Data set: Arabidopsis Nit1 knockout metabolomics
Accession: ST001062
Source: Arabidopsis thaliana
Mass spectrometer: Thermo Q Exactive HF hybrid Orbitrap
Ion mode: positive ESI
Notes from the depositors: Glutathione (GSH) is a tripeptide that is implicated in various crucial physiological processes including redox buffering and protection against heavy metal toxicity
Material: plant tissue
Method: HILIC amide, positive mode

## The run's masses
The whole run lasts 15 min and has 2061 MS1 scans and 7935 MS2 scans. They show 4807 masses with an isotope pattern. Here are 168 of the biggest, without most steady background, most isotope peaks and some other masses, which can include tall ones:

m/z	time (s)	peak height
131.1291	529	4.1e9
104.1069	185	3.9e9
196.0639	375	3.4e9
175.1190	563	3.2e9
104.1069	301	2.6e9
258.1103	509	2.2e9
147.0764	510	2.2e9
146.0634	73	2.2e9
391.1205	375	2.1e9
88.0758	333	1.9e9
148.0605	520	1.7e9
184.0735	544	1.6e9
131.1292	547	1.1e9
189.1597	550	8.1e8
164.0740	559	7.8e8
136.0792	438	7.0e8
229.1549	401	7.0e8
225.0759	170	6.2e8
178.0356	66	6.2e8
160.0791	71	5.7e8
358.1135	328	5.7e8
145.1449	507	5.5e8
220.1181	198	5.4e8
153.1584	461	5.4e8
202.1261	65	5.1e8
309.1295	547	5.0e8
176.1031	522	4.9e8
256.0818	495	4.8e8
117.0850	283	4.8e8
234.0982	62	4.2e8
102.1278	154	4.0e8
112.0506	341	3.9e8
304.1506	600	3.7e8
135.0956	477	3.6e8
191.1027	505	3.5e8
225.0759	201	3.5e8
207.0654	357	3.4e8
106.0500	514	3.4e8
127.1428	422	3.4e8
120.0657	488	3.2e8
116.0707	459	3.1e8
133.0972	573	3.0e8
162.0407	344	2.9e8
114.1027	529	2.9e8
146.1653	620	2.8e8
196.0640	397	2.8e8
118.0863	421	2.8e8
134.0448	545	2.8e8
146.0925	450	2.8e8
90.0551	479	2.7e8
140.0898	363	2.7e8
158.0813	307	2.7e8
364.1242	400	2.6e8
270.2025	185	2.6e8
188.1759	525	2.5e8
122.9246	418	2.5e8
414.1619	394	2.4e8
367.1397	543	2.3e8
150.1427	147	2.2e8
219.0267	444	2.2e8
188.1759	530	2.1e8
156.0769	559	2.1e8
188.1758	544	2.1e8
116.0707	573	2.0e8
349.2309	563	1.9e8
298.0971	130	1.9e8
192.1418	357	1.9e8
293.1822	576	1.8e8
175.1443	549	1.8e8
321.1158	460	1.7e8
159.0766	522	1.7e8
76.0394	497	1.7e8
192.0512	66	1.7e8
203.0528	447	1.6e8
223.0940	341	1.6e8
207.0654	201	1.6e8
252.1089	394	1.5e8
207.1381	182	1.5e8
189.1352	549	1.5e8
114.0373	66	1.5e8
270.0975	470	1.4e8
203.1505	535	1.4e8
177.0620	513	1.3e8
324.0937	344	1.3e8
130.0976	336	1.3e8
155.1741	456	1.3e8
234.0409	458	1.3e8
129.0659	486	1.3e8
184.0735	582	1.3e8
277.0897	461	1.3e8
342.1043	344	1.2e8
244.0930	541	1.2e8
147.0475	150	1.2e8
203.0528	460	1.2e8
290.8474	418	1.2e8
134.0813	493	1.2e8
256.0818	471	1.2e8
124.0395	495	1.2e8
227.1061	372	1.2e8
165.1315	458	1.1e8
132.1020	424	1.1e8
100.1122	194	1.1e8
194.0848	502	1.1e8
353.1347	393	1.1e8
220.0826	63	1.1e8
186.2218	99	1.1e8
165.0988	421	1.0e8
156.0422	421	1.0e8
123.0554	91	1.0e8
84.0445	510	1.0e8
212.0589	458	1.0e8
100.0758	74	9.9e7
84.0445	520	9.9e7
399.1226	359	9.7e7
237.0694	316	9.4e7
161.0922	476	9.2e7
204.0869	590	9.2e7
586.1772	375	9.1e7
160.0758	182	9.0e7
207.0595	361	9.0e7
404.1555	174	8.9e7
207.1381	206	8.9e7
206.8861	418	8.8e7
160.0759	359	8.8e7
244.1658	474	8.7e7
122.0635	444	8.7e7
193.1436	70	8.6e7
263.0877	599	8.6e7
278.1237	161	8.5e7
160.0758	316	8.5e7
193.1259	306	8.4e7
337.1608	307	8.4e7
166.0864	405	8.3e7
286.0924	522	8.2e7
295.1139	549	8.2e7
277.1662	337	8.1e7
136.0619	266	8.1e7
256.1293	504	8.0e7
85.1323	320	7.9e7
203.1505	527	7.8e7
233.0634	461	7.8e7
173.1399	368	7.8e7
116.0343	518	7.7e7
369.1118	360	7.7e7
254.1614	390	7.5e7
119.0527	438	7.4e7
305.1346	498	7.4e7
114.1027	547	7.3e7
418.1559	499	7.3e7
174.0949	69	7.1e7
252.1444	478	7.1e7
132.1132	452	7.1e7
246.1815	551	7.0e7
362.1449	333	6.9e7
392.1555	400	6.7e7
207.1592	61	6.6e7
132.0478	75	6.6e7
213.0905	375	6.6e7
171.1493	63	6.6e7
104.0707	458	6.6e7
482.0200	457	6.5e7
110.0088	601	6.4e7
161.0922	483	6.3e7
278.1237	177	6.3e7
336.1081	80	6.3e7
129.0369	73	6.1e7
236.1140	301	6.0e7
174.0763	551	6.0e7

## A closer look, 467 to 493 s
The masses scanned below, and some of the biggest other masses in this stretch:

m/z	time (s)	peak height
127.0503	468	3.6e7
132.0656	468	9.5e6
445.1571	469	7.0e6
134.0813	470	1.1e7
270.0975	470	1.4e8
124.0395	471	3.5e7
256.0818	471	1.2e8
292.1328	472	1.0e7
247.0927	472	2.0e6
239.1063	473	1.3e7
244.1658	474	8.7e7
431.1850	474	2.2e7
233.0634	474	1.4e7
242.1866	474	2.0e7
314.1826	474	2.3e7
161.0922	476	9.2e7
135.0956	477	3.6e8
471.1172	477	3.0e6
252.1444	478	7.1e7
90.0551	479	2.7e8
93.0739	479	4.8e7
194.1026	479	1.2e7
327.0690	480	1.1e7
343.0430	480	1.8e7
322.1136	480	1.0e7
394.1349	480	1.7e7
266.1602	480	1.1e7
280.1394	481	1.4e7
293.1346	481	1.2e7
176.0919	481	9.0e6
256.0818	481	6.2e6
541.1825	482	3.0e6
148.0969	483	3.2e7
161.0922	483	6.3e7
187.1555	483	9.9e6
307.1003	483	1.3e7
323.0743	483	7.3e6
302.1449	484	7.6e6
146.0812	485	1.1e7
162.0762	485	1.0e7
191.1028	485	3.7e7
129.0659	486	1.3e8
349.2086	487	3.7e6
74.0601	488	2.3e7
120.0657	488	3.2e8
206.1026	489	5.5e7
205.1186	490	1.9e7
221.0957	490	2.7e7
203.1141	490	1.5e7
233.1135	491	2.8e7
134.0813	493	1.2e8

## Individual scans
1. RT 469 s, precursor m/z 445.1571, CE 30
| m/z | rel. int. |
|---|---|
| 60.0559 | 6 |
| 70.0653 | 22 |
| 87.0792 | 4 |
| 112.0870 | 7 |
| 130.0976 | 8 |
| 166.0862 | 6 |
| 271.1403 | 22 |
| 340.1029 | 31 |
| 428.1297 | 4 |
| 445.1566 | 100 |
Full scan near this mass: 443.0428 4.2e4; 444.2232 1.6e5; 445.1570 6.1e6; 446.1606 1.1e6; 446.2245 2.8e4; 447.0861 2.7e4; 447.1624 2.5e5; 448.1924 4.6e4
Best ion formula, uncertain: C17H25N4O10+. Confidence 0.81. Class: Carboxylic acids and derivatives.
Fragment ions: 70.0653: C4H8N+; 112.0870: C5H10N3+; 130.0976: C5H12N3O+; 166.0862: C9H12NO2+; 271.1403: C11H19N4O4+; 340.1029: C15H18NO8+; 428.1297: C17H22N3O10+ (loss of NH3); 445.1566: C17H25N4O10+ precursor

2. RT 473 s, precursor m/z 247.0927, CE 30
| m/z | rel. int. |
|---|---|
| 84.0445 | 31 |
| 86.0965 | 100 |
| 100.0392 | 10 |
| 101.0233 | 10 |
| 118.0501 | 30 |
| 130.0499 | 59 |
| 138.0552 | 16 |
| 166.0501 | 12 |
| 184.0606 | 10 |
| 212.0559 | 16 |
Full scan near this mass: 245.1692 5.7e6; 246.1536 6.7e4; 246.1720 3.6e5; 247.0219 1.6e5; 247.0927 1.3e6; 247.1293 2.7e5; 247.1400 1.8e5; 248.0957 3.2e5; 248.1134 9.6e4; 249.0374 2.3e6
C9H15N2O6+; most likely C9H14N2O6 as [M+H]+. No structure assigned. Confidence 0.93. Class: Carboxylic acids and derivatives.
Possible structures for C9H14N2O6 [M+H]+ (probability): succinylglutamine, NC(=O)CCC(NC(=O)CCC(=O)O)C(=O)O, p=43%; 2-[(4-amino-4-oxobutanoyl)amino]pentanedioic acid, NC(=O)CCC(=O)NC(CCC(=O)O)C(=O)O, p=8%; none of these, p=49%
Fragment ions: 84.0445: C4H6NO+; 86.0965: C5H12N+; 100.0392: C4H6NO2+; 101.0233: C4H5O3+; 118.0501: C4H8NO3+; 130.0499: C5H8NO3+; 138.0552: C7H8NO2+; 166.0501: C8H8NO3+; 184.0606: C8H10NO4+ (loss of CH5NO2); 212.0559: C9H10NO5+ (loss of H2O + NH3)

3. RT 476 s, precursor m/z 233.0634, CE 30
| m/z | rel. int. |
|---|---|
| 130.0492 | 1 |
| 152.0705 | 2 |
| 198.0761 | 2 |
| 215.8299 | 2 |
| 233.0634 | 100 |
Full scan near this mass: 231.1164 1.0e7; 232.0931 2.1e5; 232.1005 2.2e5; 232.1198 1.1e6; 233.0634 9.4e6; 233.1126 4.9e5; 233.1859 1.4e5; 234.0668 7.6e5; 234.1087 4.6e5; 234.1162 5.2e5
Best ion formula, uncertain: C7H14NaO7+. Another ion of the same compound would help confirm this.

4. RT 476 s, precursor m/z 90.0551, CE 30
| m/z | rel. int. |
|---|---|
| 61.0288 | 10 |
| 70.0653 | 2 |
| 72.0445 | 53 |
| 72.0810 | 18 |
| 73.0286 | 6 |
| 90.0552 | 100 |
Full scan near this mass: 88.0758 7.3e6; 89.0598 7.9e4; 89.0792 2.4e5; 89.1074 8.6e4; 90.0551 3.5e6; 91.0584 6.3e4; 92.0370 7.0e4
C3H8NO2+; most likely C3H7NO2 as [M+H]+. No structure assigned. A better scan would help confirm this. Confidence 0.93.
Possible structures for C3H7NO2 [M+H]+ (probability): beta-Alanine, NCCC(=O)O, p=21%; none of these, p=79%
Fragment ions: 61.0288: C2H5O2+ (loss of CH3N); 72.0445: C3H6NO+ (loss of H2O); 73.0286: C3H5O2+ (loss of NH3); 90.0552: C3H8NO2+ precursor

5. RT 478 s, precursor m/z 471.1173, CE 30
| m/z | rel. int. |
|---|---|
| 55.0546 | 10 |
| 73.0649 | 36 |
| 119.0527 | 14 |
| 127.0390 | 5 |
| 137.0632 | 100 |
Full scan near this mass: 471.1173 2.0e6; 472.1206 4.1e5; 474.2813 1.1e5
Formula only (level 4): C17H26O13S, [M+H]+.
Fragment ions: 55.0546: C4H7+; 73.0649: C4H9O+; 119.0527: C5H11OS+; 127.0390: C6H7O3+; 137.0632: C5H13O2S+

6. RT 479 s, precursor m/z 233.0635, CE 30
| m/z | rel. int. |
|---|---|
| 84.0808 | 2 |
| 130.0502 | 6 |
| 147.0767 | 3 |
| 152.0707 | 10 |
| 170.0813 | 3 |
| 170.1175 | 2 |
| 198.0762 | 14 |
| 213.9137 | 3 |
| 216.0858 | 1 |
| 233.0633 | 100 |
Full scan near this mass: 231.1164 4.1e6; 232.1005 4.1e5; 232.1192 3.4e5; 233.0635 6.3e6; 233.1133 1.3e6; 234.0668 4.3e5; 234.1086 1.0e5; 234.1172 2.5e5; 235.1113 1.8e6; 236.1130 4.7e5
Small ions: 130.0502 C5H8NO3+.

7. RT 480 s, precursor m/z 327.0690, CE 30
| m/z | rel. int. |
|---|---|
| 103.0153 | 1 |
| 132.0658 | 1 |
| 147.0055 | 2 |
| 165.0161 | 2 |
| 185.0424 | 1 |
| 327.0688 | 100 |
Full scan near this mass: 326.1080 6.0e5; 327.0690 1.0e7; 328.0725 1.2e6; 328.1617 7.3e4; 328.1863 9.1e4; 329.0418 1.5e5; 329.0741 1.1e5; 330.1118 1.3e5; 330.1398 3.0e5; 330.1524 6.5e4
C12H16NaO9+; most likely C12H16O9 as [M+Na]+. No structure assigned. Confidence 1.00.
Possible structures for C12H16O9 [M+Na]+ (probability): O=C(O)c1ccc(COC2OC(CO)C(O)C(O)C2O)o1 (in silico), p=10%; O=c1ccoc(CO)c1OC1OC(CO)C(O)C(O)C1O, p=4%; O=c1ccoc(COC2OC(CO)C(O)C(O)C2O)c1O (in silico), p=4%; none of these, p=82%
Fragment ions: 103.0153: C5H4NaO+; 147.0055: C6H4NaO3+; 165.0161: C6H6NaO4+; 185.0424: C6H10NaO5+; 327.0688: C12H16NaO9+ precursor

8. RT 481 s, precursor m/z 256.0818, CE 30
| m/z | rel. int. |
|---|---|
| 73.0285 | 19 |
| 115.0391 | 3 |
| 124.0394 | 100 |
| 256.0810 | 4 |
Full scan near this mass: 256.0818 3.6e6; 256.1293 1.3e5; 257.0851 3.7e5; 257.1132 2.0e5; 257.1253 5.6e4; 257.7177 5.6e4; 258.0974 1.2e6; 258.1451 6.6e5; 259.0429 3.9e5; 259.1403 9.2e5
Likely ribosylnicotinic acid, O=C([O-])c1ccc[n+](C2OC(CO)C(O)C2O)c1 (C11H14NO6, [M]+). Confidence 0.82. Class: Organooxygen compounds.
Possible structures for C11H13NO6 [M]+ (probability): ribosylnicotinic acid, O=C([O-])c1ccc[n+](C2OC(CO)C(O)C2O)c1, p=82%; none of these, p=18%
Fragment ions: 73.0285: C3H5O2+; 124.0394: C6H6NO2+ (piece *[n+]1cccc(C(=O)[O-])c1); 256.0810: C11H14NO6+ precursor

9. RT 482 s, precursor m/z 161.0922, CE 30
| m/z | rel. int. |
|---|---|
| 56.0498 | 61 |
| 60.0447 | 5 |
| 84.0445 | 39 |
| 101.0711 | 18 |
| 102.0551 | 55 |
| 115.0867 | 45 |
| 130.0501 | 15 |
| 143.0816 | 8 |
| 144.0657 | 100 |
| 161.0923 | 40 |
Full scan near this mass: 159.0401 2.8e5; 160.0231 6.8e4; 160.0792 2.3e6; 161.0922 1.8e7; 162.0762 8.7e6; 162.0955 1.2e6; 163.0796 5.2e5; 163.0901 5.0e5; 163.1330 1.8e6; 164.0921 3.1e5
Tentatively N5-methylglutamine, CNC(=O)CCC(N)C(=O)O (C6H12N2O3, [M+H]+). Confidence 0.65. Class: Carboxylic acids and derivatives.
Possible structures for C6H12N2O3 [M+H]+ (probability): N5-methylglutamine, CNC(=O)CCC(N)C(=O)O, p=65%; none of these, p=35%
Fragment ions: 56.0498: C3H6N+; 60.0447: C2H6NO+; 84.0445: C4H6NO+ (loss of C2H7NO2); 101.0711: C4H9N2O+ (loss of C2H4O2); 102.0551: C4H8NO2+ (loss of C2H5NO); 115.0867: C5H11N2O+ (loss of CH2O2); 130.0501: C5H8NO3+ (loss of CH5N); 143.0816: C6H11N2O2+ (loss of H2O); 144.0657: C6H10NO3+ (loss of NH3); 161.0923: C6H13N2O3+ precursor

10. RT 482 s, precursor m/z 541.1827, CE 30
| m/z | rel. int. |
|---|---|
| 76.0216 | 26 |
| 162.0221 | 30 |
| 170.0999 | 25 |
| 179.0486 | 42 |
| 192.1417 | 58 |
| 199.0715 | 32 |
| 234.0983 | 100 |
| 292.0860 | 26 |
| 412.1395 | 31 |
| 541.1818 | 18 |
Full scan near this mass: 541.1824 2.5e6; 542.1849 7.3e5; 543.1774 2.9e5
C20H37N4O7S3+; most likely C20H36N4O7S3 as [M+H]+. No structure assigned. Confidence 0.93. Class: Carboxylic acids and derivatives.
Fragment ions: 76.0216: C2H6NS+; 162.0221: C5H8NO3S+; 170.0999: C9H16NS+; 192.1417: C9H22NOS+; 199.0715: C8H11N2O4+; 292.0860: C11H18NO6S+; 412.1395: C15H30N3O4S3+; 541.1818: C20H37N4O7S3+ precursor

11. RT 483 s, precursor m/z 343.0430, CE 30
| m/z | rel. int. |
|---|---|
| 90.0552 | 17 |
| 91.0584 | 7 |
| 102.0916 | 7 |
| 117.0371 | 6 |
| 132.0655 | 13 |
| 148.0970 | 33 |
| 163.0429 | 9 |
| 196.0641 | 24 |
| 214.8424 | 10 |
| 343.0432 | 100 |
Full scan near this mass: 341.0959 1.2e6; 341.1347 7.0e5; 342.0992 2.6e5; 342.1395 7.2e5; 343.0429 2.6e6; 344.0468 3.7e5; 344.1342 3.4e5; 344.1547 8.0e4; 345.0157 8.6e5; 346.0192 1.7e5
Appears at about the same time as scan 7, and together they fit one molecule, C12H16O9, as [M+Na]+ there and [M+K]+ here. That would make the ion C12H16KO9+.

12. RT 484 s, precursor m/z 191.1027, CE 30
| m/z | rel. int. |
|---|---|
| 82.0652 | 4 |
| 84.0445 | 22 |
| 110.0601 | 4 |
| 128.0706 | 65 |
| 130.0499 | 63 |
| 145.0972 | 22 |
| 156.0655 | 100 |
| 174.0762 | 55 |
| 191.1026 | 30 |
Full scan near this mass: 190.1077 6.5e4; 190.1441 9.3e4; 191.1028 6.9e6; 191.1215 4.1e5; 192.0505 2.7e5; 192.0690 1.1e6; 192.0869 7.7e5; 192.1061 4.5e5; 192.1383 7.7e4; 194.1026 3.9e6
Tentatively 5-amino-2-(2-hydroxyethylamino)-5-oxopentanoic acid, NC(=O)CCC(NCCO)C(=O)O (C7H14N2O4, [M+H]+). Confidence 0.56. Class: Carboxylic acids and derivatives.
Possible structures for C7H14N2O4 [M+H]+ (probability): 5-amino-2-(2-hydroxyethylamino)-5-oxopentanoic acid, NC(=O)CCC(NCCO)C(=O)O, p=56%; none of these, p=44%
Fragment ions: 84.0445: C4H6NO+; 128.0706: C6H10NO2+ (loss of CH5NO2); 130.0499: C5H8NO3+ (loss of C2H7NO); 145.0972: C6H13N2O2+ (loss of CH2O2); 156.0655: C7H10NO3+ (loss of H2O + NH3); 174.0762: C7H12NO4+ (loss of NH3); 191.1026: C7H15N2O4+ precursor

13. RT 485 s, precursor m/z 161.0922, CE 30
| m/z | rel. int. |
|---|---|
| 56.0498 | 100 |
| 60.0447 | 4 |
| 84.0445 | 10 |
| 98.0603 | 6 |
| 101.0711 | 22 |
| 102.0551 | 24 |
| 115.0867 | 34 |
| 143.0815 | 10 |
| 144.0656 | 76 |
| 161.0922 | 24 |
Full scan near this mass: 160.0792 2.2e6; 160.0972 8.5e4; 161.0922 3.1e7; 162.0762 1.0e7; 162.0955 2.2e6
Tentatively 4-Acetamido-2-aminobutanoic acid, CC(=O)NCCC(N)C(=O)O (C6H12N2O3, [M+H]+). A better scan would help confirm this. Confidence 0.59.
Possible structures for C6H12N2O3 [M+H]+ (probability): 4-Acetamido-2-aminobutanoic acid, CC(=O)NCCC(N)C(=O)O, p=59%; 2-acetamido-4-aminobutanoic acid, CC(=O)NC(CCN)C(=O)O, p=7%; none of these, p=34%
Fragment ions: 56.0498: C3H6N+; 60.0447: C2H6NO+; 84.0445: C4H6NO+ (loss of C2H7NO2); 98.0603: C5H8NO+ (loss of CH5NO2); 101.0711: C4H9N2O+ (loss of C2H4O2); 102.0551: C4H8NO2+ (loss of C2H5NO); 115.0867: C5H11N2O+ (loss of CH2O2); 143.0815: C6H11N2O2+ (loss of H2O); 144.0656: C6H10NO3+ (loss of NH3); 161.0922: C6H13N2O3+ precursor

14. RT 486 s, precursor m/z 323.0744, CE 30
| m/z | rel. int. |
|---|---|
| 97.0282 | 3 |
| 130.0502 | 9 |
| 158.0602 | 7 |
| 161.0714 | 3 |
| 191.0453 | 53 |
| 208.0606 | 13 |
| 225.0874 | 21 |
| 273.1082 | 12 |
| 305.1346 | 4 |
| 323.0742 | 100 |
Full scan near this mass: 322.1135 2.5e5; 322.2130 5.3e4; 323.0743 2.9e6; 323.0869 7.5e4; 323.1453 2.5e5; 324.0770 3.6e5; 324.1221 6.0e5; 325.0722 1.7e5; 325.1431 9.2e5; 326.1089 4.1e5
Ion formula C10H20KO9+; adduct and structure open. Another ion of the same compound would help confirm this.

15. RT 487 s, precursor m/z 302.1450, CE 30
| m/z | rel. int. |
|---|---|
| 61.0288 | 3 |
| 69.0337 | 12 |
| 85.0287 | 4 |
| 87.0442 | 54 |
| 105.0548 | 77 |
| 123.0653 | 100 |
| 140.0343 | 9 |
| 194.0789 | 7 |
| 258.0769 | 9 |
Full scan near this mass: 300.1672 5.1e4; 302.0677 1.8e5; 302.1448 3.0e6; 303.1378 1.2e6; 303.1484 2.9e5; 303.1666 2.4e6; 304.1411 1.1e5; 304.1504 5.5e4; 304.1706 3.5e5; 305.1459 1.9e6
Comes out with scan 14, and together they fit one molecule, C10H20O9, as [M+K]+ there and [M+NH4]+ here. The ion is then C10H24NO9+.
Fragment ions: 69.0337: C4H5O+; 87.0442: C4H7O2+; 105.0548: C4H9O3+; 123.0653: C4H11O4+

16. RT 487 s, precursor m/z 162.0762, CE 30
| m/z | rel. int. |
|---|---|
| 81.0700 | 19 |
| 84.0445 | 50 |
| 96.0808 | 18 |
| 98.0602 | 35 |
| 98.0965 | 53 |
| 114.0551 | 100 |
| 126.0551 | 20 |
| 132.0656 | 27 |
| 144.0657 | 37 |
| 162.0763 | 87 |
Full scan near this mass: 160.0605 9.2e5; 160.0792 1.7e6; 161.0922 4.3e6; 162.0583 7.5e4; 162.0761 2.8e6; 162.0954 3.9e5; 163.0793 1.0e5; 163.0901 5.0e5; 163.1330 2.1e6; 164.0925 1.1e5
Ion formula C6H12NO4+; adduct and structure open. Confidence 1.00.
Fragment ions: 84.0445: C4H6NO+ (loss of C2H6O3); 98.0602: C5H8NO+ (loss of CH2O2 + H2O); 114.0551: C5H8NO2+ (loss of CH4O2); 126.0551: C6H8NO2+ (loss of 2 H2O); 132.0656: C5H10NO3+ (loss of CH2O); 144.0657: C6H10NO3+ (loss of H2O); 162.0763: C6H12NO4+ precursor

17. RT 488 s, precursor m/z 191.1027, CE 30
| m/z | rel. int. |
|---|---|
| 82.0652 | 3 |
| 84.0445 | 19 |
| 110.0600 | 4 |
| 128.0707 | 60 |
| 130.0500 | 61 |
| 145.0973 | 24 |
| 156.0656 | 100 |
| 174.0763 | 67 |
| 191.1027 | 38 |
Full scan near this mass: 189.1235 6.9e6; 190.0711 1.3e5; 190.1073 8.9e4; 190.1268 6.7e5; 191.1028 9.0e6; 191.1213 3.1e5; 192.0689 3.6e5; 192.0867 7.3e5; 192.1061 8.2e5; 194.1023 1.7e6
Tentatively 5-amino-2-(2-hydroxyethylamino)-5-oxopentanoic acid, NC(=O)CCC(NCCO)C(=O)O (C7H14N2O4, [M+H]+). Confidence 0.56. Class: Carboxylic acids and derivatives.
Possible structures for C7H14N2O4 [M+H]+ (probability): 5-amino-2-(2-hydroxyethylamino)-5-oxopentanoic acid, NC(=O)CCC(NCCO)C(=O)O, p=56%; none of these, p=44%
Fragment ions: 84.0445: C4H6NO+; 128.0707: C6H10NO2+ (loss of CH5NO2); 130.0500: C5H8NO3+ (loss of C2H7NO); 145.0973: C6H13N2O2+ (loss of CH2O2); 156.0656: C7H10NO3+ (loss of H2O + NH3); 174.0763: C7H12NO4+ (loss of NH3); 191.1027: C7H15N2O4+ precursor

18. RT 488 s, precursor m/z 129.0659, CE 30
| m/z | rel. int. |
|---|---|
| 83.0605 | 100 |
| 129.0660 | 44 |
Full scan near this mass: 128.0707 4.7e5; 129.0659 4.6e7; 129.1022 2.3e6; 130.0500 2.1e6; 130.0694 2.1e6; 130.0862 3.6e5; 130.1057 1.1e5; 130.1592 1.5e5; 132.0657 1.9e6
C5H9N2O2+; most likely C5H8N2O2 as [M+H]+. No structure assigned. Confidence 0.73. Class: Carboxylic acids and derivatives.
Fragment ions: 83.0605: C4H7N2+ (loss of CH2O2); 129.0660: C5H9N2O2+ precursor

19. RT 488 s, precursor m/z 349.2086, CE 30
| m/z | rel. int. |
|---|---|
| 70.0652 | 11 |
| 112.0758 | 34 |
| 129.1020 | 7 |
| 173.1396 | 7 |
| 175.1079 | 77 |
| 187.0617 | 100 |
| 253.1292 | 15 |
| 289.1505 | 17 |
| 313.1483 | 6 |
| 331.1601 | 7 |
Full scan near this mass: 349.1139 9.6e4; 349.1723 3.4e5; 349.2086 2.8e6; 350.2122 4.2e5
Ion formula C14H29N4O6+; adduct and structure open. Confidence 0.99.
Fragment ions: 70.0652: C4H8N+; 112.0758: C6H10NO+; 129.1020: C6H13N2O+; 173.1396: C7H17N4O+; 175.1079: C7H15N2O3+; 187.0617: C9H7N4O+; 253.1292: C11H17N4O3+; 289.1505: C11H21N4O5+ (loss of C3H8O)

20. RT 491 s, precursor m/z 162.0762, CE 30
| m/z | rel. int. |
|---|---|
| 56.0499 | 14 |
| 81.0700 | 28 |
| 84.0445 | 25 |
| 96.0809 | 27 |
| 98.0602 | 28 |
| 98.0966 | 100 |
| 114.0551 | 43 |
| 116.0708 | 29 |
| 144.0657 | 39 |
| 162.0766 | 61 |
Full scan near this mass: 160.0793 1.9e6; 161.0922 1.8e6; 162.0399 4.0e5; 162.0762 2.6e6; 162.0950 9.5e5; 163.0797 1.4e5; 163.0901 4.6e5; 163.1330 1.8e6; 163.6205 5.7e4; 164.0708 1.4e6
Ion formula C6H12NO4+; adduct and structure open. Confidence 1.00.
Fragment ions: 56.0499: C3H6N+; 84.0445: C4H6NO+ (loss of C2H6O3); 98.0602: C5H8NO+ (loss of CH2O2 + H2O); 114.0551: C5H8NO2+ (loss of CH4O2); 116.0708: C5H10NO2+ (loss of CH2O2); 144.0657: C6H10NO3+ (loss of H2O); 162.0766: C6H12NO4+ precursor

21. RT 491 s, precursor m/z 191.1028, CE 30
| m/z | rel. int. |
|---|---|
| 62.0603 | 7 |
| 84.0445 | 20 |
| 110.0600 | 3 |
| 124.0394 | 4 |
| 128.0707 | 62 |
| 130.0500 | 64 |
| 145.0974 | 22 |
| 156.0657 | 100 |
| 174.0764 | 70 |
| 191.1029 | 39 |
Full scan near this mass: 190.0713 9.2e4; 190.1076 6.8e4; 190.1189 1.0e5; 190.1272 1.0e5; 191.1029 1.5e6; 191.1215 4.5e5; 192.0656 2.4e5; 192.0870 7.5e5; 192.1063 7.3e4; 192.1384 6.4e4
Tentatively 5-amino-2-(2-hydroxyethylamino)-5-oxopentanoic acid, NC(=O)CCC(NCCO)C(=O)O (C7H14N2O4, [M+H]+). Confidence 0.56. Class: Carboxylic acids and derivatives.
Possible structures for C7H14N2O4 [M+H]+ (probability): 5-amino-2-(2-hydroxyethylamino)-5-oxopentanoic acid, NC(=O)CCC(NCCO)C(=O)O, p=56%; none of these, p=44%
Fragment ions: 62.0603: C2H8NO+; 84.0445: C4H6NO+; 128.0707: C6H10NO2+ (loss of CH5NO2); 130.0500: C5H8NO3+ (loss of C2H7NO); 145.0974: C6H13N2O2+ (loss of CH2O2); 156.0657: C7H10NO3+ (loss of H2O + NH3); 174.0764: C7H12NO4+ (loss of NH3); 191.1029: C7H15N2O4+ precursor

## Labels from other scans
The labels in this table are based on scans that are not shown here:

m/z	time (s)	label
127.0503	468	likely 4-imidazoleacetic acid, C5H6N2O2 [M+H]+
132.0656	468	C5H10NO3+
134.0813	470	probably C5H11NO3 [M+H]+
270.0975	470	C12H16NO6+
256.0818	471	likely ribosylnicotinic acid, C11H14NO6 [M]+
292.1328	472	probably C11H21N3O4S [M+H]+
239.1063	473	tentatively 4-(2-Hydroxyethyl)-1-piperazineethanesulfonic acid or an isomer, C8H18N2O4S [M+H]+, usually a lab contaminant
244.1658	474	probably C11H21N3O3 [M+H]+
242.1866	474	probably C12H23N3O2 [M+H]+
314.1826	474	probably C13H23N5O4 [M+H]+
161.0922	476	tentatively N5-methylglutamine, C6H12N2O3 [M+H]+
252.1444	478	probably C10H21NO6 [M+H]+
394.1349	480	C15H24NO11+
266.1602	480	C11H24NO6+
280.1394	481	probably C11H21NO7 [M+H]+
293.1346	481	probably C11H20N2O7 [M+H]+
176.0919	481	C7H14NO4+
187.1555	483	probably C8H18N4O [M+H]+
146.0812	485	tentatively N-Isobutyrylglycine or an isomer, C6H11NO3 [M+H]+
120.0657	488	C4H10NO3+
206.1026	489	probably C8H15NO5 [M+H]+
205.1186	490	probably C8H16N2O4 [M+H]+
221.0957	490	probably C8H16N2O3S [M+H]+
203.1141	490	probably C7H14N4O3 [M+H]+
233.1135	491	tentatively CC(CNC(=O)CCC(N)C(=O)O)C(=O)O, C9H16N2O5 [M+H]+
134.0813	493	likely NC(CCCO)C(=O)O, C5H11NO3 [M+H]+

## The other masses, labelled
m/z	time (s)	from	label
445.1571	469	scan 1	tentatively C17H25N4O10+
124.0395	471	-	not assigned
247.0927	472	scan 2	probably C9H14N2O6 [M+H]+
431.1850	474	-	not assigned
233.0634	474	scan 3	tentatively C7H14NaO7+
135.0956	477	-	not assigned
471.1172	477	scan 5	probably C17H26O13S [M+H]+
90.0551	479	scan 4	probably C3H7NO2 [M+H]+
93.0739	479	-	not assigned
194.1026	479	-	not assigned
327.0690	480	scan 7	probably C12H16O9 [M+Na]+
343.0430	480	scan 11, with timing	probably [M+K]+ of the molecule that gives 327.0690 (C12H16O9)
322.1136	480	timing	probably [M+NH4]+ of the molecule that gives 327.0690 (C12H16O9)
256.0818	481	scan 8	likely ribosylnicotinic acid, C11H14NO6 [M]+
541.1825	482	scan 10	probably C20H36N4O7S3 [M+H]+
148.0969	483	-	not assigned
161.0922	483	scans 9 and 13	tentatively N5-methylglutamine, C6H12N2O3 [M+H]+
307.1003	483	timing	probably [M+Na]+ of the molecule that gives 302.1449 (C10H20O9)
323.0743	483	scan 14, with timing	probably [M+K]+ of the molecule that gives 302.1449 (C10H20O9)
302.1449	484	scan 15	C10H24NO9+, which with 307.1003 and 323.0743 fits [M+NH4]+ of C10H20O9
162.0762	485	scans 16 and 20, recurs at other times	C6H12NO4+ (perhaps background, or a peak's tail)
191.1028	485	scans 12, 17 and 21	tentatively 5-amino-2-(2-hydroxyethylamino)-5-oxopentanoic acid, C7H14N2O4 [M+H]+
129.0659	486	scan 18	probably C5H8N2O2 [M+H]+
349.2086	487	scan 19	C14H29N4O6+
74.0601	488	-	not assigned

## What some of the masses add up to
- At 480 s, 3 masses probably come from one molecule, C12H16O9: 327.0690 [M+Na]+, 322.1136 [M+NH4]+ and 343.0430 [M+K]+.
- At 484 s, 3 masses probably come from one molecule, C10H20O9: 302.1449 [M+NH4]+, 307.1003 [M+Na]+ and 323.0743 [M+K]+.